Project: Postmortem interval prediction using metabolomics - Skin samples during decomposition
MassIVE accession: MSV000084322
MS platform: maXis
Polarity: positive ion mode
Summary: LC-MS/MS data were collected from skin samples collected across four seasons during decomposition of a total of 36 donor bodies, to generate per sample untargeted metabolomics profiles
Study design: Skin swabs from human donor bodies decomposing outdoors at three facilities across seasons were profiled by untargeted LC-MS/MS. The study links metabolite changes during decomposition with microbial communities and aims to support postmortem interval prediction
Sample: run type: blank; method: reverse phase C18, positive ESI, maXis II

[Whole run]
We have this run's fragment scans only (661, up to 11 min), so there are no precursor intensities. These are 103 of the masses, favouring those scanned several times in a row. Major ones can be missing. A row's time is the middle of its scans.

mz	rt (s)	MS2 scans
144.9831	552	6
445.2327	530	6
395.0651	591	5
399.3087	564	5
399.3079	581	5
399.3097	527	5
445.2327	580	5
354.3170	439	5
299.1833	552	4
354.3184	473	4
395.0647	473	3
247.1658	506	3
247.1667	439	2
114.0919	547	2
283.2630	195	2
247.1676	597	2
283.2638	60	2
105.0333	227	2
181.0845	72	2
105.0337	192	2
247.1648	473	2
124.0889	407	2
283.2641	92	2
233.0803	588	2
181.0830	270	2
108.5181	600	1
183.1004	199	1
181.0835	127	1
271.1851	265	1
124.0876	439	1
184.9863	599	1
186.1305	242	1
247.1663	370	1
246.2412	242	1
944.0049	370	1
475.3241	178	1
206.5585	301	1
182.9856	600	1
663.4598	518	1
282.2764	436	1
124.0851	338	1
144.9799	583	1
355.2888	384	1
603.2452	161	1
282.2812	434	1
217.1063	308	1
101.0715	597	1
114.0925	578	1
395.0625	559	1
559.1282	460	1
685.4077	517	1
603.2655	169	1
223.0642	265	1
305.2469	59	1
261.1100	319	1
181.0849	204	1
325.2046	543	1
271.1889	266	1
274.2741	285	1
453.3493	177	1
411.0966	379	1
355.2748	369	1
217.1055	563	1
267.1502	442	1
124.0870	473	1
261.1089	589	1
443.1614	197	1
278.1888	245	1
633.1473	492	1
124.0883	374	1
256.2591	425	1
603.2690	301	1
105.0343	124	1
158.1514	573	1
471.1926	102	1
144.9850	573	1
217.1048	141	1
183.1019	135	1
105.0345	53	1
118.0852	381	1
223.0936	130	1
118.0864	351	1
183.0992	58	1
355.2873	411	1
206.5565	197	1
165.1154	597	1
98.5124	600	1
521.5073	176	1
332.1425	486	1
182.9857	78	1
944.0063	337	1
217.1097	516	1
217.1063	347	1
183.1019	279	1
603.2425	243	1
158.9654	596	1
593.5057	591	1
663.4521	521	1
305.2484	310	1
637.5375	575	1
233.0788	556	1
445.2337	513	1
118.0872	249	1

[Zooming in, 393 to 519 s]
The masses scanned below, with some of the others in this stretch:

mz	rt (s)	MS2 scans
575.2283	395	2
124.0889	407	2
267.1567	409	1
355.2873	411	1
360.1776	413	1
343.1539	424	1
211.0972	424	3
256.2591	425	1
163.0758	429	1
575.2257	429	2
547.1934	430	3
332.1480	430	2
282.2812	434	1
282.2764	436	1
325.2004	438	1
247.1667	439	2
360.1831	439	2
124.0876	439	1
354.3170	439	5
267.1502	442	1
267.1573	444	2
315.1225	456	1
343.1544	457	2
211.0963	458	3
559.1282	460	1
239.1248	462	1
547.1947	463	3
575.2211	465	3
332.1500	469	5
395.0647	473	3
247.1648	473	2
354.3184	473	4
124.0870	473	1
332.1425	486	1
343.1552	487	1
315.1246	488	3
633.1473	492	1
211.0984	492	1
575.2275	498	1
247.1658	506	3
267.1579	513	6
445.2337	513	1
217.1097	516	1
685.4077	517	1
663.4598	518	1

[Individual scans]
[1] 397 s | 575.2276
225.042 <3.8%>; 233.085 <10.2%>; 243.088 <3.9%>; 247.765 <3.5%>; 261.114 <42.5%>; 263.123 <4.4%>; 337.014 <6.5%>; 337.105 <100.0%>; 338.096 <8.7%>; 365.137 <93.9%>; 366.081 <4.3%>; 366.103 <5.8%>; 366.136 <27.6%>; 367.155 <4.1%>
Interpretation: C31H36NaO9+; most likely C31H36O9 as [M+Na]+. No structure assigned. This scan alone may not settle the call. Confidence 0.73.
Assigned peaks: 261.114: C15H17O4+; 263.123: C13H20NaO4+

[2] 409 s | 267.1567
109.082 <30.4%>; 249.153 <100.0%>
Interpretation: Ion formula probably C15H23O4+. This scan alone may not settle the call.

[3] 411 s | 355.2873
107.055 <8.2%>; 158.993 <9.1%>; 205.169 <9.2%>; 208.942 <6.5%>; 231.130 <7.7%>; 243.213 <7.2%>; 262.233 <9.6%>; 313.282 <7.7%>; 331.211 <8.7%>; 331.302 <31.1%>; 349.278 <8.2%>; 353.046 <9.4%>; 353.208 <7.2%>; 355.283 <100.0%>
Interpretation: Ion formula probably C21H39O4+. This scan alone may not settle the call.

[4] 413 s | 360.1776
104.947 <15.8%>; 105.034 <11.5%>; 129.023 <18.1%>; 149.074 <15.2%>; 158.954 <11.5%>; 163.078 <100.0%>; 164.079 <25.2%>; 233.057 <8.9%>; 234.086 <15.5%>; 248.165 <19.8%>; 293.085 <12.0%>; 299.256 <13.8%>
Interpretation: Composition C20H26NO5+; not identified further. This scan alone may not settle the call. Some main peaks are unassigned, so the spectrum may be mixed.

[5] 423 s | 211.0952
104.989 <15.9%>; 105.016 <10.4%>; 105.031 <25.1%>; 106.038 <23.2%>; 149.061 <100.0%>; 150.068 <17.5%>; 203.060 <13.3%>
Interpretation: [M+H]+ of C11H14O4, probably 2-(2-Hydroxyethoxy)ethyl benzoate, O=C(OCCOCCO)c1ccccc1. Confidence 0.76. Class: Benzene and substituted derivatives. This scan alone may not settle the call.
Chance of each structure for C11H14O4 [M+H]+: 2-(2-Hydroxyethoxy)ethyl benzoate, O=C(OCCOCCO)c1ccccc1 0.76; other 0.24
Assigned peaks: 149.061: C9H9O2+ (*CCOC(=O)c1ccccc1)

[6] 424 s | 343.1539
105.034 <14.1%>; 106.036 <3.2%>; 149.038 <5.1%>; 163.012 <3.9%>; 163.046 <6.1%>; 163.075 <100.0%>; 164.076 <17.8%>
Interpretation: Tentatively Di(propylene glycol) dibenzoate, CC(COCC(C)OC(=O)c1ccccc1)OC(=O)c1ccccc1 (C20H22O5, [M+H]+). Confidence 0.61. Class: Benzene and substituted derivatives.
Chance of each structure for C20H22O5 [M+H]+: Di(propylene glycol) dibenzoate, CC(COCC(C)OC(=O)c1ccccc1)OC(=O)c1ccccc1 0.61; 2-(2-benzoyloxypropoxy)propyl benzoate, CC(COC(=O)c1ccccc1)OCC(C)OC(=O)c1ccccc1 0.11; 3-(3-benzoyloxypropoxy)propyl benzoate, O=C(OCCCOCCCOC(=O)c1ccccc1)c1ccccc1 0.10; 2-(1-benzoyloxypropan-2-yloxy)propyl benzoate, CC(COC(=O)c1ccccc1)OC(C)COC(=O)c1ccccc1 0.09; other 0.09
Assigned peaks: 105.034: C7H5O+; 163.075: C10H11O2+

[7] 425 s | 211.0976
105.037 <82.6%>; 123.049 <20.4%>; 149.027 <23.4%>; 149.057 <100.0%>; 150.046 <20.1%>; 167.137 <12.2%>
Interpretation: Composition C11H15O4+; not identified further. This scan alone may not settle the call. Some main peaks are unassigned, so the spectrum may be mixed.

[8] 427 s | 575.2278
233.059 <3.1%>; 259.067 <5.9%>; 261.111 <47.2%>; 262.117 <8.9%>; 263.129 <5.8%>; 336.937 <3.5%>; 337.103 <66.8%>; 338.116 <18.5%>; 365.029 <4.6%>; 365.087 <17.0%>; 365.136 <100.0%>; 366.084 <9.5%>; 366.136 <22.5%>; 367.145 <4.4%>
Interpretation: C31H36NaO9+; most likely C31H36O9 as [M+Na]+. No structure assigned. Confidence 0.76.
Assigned peaks: 263.129: C15H19O4+; 337.103: C18H18NaO5+

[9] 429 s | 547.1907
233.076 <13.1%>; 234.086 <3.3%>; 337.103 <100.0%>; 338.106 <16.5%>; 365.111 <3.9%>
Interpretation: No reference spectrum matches. Ranked ion formulas (unconfirmed): C26H31N2O11+, score 0.09.

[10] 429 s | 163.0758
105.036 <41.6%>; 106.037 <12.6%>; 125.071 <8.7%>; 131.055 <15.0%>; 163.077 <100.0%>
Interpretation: Composition C10H11O2+; not identified further. This scan alone may not settle the call.

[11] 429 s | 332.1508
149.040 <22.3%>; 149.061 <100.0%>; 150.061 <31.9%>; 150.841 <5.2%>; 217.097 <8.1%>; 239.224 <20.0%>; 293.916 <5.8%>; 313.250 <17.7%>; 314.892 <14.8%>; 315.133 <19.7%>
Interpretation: Ion formula probably C18H22NO5+. Confidence 0.77.
Chance of each structure for C18H18O5 [M+NH4]+: Diethylene glycol dibenzoate, O=C(OCCOCCOC(=O)c1ccccc1)c1ccccc1 0.29; other 0.71
Assigned peaks: 149.061: C9H9O2+

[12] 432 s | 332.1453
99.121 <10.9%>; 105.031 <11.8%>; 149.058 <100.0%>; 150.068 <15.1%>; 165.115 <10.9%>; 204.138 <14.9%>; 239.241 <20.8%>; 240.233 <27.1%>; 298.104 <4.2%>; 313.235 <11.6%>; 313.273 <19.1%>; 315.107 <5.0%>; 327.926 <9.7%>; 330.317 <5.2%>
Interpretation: Composition C18H22NO5+; not identified further. This scan alone may not settle the call. Some main peaks are unassigned, so the spectrum may be mixed.

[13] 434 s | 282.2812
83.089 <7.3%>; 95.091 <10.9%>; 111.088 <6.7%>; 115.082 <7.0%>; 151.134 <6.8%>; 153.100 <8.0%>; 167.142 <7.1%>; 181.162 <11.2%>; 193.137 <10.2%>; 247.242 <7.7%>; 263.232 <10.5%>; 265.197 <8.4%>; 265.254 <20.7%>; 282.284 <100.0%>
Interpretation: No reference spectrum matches. No confident formula. Losses from the precursor: NH3 to 265.254.

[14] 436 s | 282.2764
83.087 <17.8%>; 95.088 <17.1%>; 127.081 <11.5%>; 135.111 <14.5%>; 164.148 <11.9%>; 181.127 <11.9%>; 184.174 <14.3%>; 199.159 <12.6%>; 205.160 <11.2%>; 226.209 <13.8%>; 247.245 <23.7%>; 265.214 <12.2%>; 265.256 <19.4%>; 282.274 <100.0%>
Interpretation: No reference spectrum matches. No confident formula.

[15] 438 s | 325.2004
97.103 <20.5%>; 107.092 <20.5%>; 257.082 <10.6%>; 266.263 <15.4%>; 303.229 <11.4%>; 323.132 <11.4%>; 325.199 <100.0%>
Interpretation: Ion formula probably C16H30NaO5+. Another ion of the same compound would help confirm this.

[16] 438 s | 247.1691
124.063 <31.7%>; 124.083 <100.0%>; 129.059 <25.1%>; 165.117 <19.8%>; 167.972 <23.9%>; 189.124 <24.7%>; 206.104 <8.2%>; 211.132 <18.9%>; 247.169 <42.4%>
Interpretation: Ion formula probably C16H23O2+. This scan alone may not settle the call. Some main peaks are unassigned, so the spectrum may be mixed.

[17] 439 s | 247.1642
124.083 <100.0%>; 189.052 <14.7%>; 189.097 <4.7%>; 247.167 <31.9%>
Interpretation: Ion formula probably C12H19N6+. This scan alone may not settle the call. Some main peaks are unassigned, so the spectrum may be mixed.

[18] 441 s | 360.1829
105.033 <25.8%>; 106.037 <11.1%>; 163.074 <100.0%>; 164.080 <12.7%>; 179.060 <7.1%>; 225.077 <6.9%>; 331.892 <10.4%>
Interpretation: Tentatively Di(propylene glycol) dibenzoate, CC(COCC(C)OC(=O)c1ccccc1)OC(=O)c1ccccc1 (C20H22O5, [M+NH4]+). Confidence 0.62. Class: Benzene and substituted derivatives.
Chance of each structure for C20H22O5 [M+NH4]+: Di(propylene glycol) dibenzoate, CC(COCC(C)OC(=O)c1ccccc1)OC(=O)c1ccccc1 0.62; 2-(2-benzoyloxypropoxy)propyl benzoate, CC(COC(=O)c1ccccc1)OCC(C)OC(=O)c1ccccc1 0.14; 2-(1-benzoyloxypropan-2-yloxy)propyl benzoate, CC(COC(=O)c1ccccc1)OC(C)COC(=O)c1ccccc1 0.06; 3-(3-benzoyloxypropoxy)propyl benzoate, O=C(OCCCOCCCOC(=O)c1ccccc1)c1ccccc1 0.04; other 0.14
Assigned peaks: 105.033: C7H5O+; 163.074: C10H11O2+; 225.077: C11H13O5+

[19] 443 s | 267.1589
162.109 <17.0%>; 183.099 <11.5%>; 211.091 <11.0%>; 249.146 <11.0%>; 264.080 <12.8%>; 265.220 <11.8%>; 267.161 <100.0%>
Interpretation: Ion formula probably C15H23O4+.

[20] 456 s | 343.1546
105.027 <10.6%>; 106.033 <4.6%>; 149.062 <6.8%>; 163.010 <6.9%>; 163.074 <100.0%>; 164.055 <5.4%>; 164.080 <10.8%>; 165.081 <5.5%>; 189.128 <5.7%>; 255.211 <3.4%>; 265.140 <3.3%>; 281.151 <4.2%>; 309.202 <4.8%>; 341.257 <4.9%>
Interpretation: Tentatively Di(propylene glycol) dibenzoate, CC(COCC(C)OC(=O)c1ccccc1)OC(=O)c1ccccc1 (C20H22O5, [M+H]+). This scan alone may not settle the call. Confidence 0.56.
Chance of each structure for C20H22O5 [M+H]+: Di(propylene glycol) dibenzoate, CC(COCC(C)OC(=O)c1ccccc1)OC(=O)c1ccccc1 0.56; 2-(2-benzoyloxypropoxy)propyl benzoate, CC(COC(=O)c1ccccc1)OCC(C)OC(=O)c1ccccc1 0.03; other 0.41
Assigned peaks: 163.074: C10H11O2+; 189.128: C13H17O+; 281.151: C19H21O2+

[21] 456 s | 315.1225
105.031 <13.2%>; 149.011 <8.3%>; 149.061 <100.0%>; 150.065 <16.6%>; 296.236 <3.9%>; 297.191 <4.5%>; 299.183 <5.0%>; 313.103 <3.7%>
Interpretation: [M+H]+ of C18H18O5, probably Diethylene glycol dibenzoate, O=C(OCCOCCOC(=O)c1ccccc1)c1ccccc1. This scan alone may not settle the call. Confidence 0.86.
Chance of each structure for C18H18O5 [M+H]+: Diethylene glycol dibenzoate, O=C(OCCOCCOC(=O)c1ccccc1)c1ccccc1 0.86; other 0.14
Assigned peaks: 149.061: C9H9O2+ (*CCOC(=O)c1ccccc1)

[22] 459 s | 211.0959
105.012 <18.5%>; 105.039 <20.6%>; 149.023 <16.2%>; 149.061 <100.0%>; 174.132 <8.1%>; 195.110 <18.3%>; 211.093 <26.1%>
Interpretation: C11H15O4+; most likely C11H14O4 as [M+H]+. No structure assigned. Confidence 0.74.
Chance of each structure for C11H14O4 [M+H]+: 2-(2-Hydroxyethoxy)ethyl benzoate, O=C(OCCOCCO)c1ccccc1 0.46; 2-hydroxyethyl 4-ethoxybenzoate, CCOc1ccc(C(=O)OCCO)cc1 (in silico) 0.03; other 0.51
Assigned peaks: 149.023: C8H5O3+; 149.061: C9H9O2+

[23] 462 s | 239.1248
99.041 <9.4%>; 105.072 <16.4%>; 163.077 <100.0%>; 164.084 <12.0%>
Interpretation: C13H19O4+; most likely C13H18O4 as [M+H]+. No structure assigned. Confidence 0.88. Class: Benzene and substituted derivatives. This scan alone may not settle the call.
Chance of each structure for C13H18O4 [M+H]+: 1-(2-hydroxypropoxy)propan-2-yl benzoate, CC(O)COCC(C)OC(=O)c1ccccc1 0.29; 3-(3-hydroxypropoxy)propyl benzoate, O=C(OCCCOCCCO)c1ccccc1 0.10; 2-(2-hydroxypropoxy)propyl benzoate, CC(O)COC(C)COC(=O)c1ccccc1 0.05; 1-(1-hydroxypropan-2-yloxy)propan-2-yl benzoate, CC(CO)OCC(C)OC(=O)c1ccccc1 0.05; 2-(1-hydroxypropan-2-yloxy)propyl benzoate, CC(CO)OC(C)COC(=O)c1ccccc1 0.03; other 0.48
Assigned peaks: 163.077: C10H11O2+

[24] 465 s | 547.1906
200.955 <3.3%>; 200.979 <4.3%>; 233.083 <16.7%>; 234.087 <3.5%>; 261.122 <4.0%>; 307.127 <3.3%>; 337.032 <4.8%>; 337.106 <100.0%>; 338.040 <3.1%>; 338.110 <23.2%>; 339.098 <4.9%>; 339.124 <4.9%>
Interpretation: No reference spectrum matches. Ranked ion formulas (unconfirmed): C26H31N2O11+, score 0.12.

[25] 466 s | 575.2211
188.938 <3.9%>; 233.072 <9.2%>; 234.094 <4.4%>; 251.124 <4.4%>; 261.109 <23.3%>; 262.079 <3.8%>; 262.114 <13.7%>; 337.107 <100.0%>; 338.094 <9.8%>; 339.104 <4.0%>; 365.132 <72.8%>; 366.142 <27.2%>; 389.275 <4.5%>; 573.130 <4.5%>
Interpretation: C31H36NaO9+; most likely C31H36O9 as [M+Na]+. No structure assigned. Confidence 0.77.
Assigned peaks: 251.124: C12H20NaO4+; 261.109: C13H18NaO4+

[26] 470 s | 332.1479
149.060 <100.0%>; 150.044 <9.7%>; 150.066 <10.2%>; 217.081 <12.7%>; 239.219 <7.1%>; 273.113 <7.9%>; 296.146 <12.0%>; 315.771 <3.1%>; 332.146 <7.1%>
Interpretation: C18H22NO5+; most likely C18H18O5 as [M+NH4]+. No structure assigned. This scan alone may not settle the call. Confidence 0.71.
Chance of each structure for C18H18O5 [M+NH4]+: Diethylene glycol dibenzoate, O=C(OCCOCCOC(=O)c1ccccc1)c1ccccc1 0.32; other 0.68
Assigned peaks: 149.060: C9H9O2+; 273.113: C16H17O4+; 332.146: C18H22NO5+ precursor

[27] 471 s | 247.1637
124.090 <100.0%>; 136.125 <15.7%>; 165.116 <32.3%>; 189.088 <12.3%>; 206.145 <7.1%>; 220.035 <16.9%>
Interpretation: Ion formula probably C12H19N6+. This scan alone may not settle the call. Some main peaks are unassigned, so the spectrum may be mixed.

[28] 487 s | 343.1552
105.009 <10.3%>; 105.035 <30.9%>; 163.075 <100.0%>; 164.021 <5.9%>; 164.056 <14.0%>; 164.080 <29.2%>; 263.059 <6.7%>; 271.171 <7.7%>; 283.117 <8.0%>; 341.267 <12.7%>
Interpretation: Tentatively Di(propylene glycol) dibenzoate, CC(COCC(C)OC(=O)c1ccccc1)OC(=O)c1ccccc1 (C20H22O5, [M+H]+). This scan alone may not settle the call. Confidence 0.52.
Chance of each structure for C20H22O5 [M+H]+: Di(propylene glycol) dibenzoate, CC(COCC(C)OC(=O)c1ccccc1)OC(=O)c1ccccc1 0.52; 3-(3-benzoyloxypropoxy)propyl benzoate, O=C(OCCCOCCCOC(=O)c1ccccc1)c1ccccc1 0.09; 2-(2-benzoyloxypropoxy)propyl benzoate, CC(COC(=O)c1ccccc1)OCC(C)OC(=O)c1ccccc1 0.09; 3-(2-benzoyloxypropoxy)propyl benzoate, CC(COCCCOC(=O)c1ccccc1)OC(=O)c1ccccc1 0.03; other 0.27
Assigned peaks: 163.075: C10H11O2+; 271.171: C18H23O2+

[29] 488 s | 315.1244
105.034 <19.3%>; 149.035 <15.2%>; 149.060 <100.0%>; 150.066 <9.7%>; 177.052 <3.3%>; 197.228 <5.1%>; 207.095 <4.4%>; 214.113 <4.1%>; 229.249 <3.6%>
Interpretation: [M+H]+ of C18H18O5, probably Diethylene glycol dibenzoate, O=C(OCCOCCOC(=O)c1ccccc1)c1ccccc1. Confidence 0.87.
Chance of each structure for C18H18O5 [M+H]+: Diethylene glycol dibenzoate, O=C(OCCOCCOC(=O)c1ccccc1)c1ccccc1 0.87; other 0.13
Assigned peaks: 105.034: C7H5O+ benzoyl; 149.060: C9H9O2+ (*CCOC(=O)c1ccccc1)

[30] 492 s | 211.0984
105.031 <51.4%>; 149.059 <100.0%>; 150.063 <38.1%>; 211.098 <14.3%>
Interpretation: Tentatively 2-(2-Hydroxyethoxy)ethyl benzoate, O=C(OCCOCCO)c1ccccc1 (C11H14O4, [M+H]+). Confidence 0.70. Class: Benzene and substituted derivatives. This scan alone may not settle the call.
Chance of each structure for C11H14O4 [M+H]+: 2-(2-Hydroxyethoxy)ethyl benzoate, O=C(OCCOCCO)c1ccccc1 0.70; other 0.30
Assigned peaks: 149.059: C9H9O2+; 211.098: C11H15O4+ precursor

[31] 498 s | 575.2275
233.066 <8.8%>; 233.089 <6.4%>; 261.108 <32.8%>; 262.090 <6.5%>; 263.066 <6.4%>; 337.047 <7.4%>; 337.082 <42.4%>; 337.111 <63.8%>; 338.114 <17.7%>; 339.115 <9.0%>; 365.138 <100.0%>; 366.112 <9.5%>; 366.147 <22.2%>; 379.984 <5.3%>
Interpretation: C31H36NaO9+; most likely C31H36O9 as [M+Na]+. No structure assigned. This scan alone may not settle the call. Confidence 0.72.
Assigned peaks: 233.066: C9H13O7+; 261.108: C13H18NaO4+; 263.066: C15H12NaO3+; 337.082: C21H14NaO3+; 337.111: C20H17O5+

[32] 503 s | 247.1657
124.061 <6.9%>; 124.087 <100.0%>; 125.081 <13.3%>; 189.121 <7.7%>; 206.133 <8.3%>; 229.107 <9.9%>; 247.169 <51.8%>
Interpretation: Ion formula probably C12H19N6+. This scan alone may not settle the call. Confidence 0.90.
Assigned peaks: 124.087: C6H10N3+; 125.081: C5H9N4+; 247.169: C12H19N6+ precursor

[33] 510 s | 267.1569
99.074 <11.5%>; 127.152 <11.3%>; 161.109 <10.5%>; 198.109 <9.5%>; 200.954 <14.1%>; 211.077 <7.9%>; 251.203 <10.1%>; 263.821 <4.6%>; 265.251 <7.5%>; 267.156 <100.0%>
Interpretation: Ion formula probably C15H23O4+. This scan alone may not settle the call.

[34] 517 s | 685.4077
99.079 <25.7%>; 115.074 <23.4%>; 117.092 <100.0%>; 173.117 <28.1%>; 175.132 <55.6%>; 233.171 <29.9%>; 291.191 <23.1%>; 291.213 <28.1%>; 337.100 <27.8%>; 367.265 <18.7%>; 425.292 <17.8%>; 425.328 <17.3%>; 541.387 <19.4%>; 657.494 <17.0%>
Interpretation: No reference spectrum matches. No confident formula.

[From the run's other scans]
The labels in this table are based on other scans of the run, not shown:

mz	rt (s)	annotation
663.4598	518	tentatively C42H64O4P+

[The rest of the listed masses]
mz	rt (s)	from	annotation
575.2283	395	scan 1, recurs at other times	probably C31H36O9 [M+Na]+ (perhaps background, or a peak's tail)
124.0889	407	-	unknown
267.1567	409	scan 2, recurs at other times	tentatively C15H23O4+ (perhaps background, or a peak's tail)
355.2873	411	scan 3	tentatively C21H39O4+
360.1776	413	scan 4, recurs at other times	probably C20H26NO5+ (the spectrum may be mixed) (perhaps background, or a peak's tail)
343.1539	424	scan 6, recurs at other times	tentatively Di(propylene glycol) dibenzoate, C20H22O5 [M+H]+, usually a lab contaminant (perhaps background, or a peak's tail)
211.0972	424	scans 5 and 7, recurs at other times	likely 2-(2-Hydroxyethoxy)ethyl benzoate, C11H14O4 [M+H]+, usually a lab contaminant (perhaps background, or a peak's tail)
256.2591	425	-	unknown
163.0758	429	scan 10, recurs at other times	probably C10H11O2+ (perhaps background, or a peak's tail)
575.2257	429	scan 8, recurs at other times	probably C31H36O9 [M+Na]+ (perhaps background, or a peak's tail)
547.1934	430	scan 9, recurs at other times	unknown (perhaps background, or a peak's tail)
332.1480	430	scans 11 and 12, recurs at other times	tentatively C18H22NO5+ (perhaps background, or a peak's tail)
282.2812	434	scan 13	unknown
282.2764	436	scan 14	unknown
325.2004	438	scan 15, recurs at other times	tentatively C16H30NaO5+ (perhaps background, or a peak's tail)
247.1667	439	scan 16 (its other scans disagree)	tentatively C16H23O2+ (the spectrum may be mixed)
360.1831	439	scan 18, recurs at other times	tentatively Di(propylene glycol) dibenzoate, C20H22O5 [M+NH4]+, usually a lab contaminant (perhaps background, or a peak's tail)
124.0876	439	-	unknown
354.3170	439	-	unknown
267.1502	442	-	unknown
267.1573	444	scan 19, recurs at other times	tentatively C15H23O4+ (perhaps background, or a peak's tail)
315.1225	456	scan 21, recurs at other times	likely Diethylene glycol dibenzoate, C18H18O5 [M+H]+, usually a lab contaminant (perhaps background, or a peak's tail)
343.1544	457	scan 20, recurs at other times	tentatively Di(propylene glycol) dibenzoate, C20H22O5 [M+H]+, usually a lab contaminant (perhaps background, or a peak's tail)
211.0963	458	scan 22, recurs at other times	probably C11H14O4 [M+H]+ (perhaps background, or a peak's tail)
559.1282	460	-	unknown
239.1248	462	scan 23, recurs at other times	probably C13H18O4 [M+H]+ (perhaps background, or a peak's tail)
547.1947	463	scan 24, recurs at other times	unknown (perhaps background, or a peak's tail)
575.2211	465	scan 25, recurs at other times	probably C31H36O9 [M+Na]+ (perhaps background, or a peak's tail)
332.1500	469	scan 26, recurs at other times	probably C18H18O5 [M+NH4]+ (perhaps background, or a peak's tail)
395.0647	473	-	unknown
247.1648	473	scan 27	tentatively C12H19N6+ (the spectrum may be mixed)
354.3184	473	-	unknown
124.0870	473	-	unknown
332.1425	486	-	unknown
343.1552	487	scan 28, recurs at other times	tentatively Di(propylene glycol) dibenzoate, C20H22O5 [M+H]+, usually a lab contaminant (perhaps background, or a peak's tail)
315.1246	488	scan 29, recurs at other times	likely Diethylene glycol dibenzoate, C18H18O5 [M+H]+, usually a lab contaminant (perhaps background, or a peak's tail)
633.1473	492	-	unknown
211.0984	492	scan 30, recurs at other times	tentatively 2-(2-Hydroxyethoxy)ethyl benzoate, C11H14O4 [M+H]+, usually a lab contaminant (perhaps background, or a peak's tail)
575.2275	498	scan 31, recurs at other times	probably C31H36O9 [M+Na]+ (perhaps background, or a peak's tail)
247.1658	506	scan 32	tentatively C12H19N6+
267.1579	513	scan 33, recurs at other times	tentatively C15H23O4+ (perhaps background, or a peak's tail)
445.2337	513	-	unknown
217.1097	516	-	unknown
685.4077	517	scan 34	unknown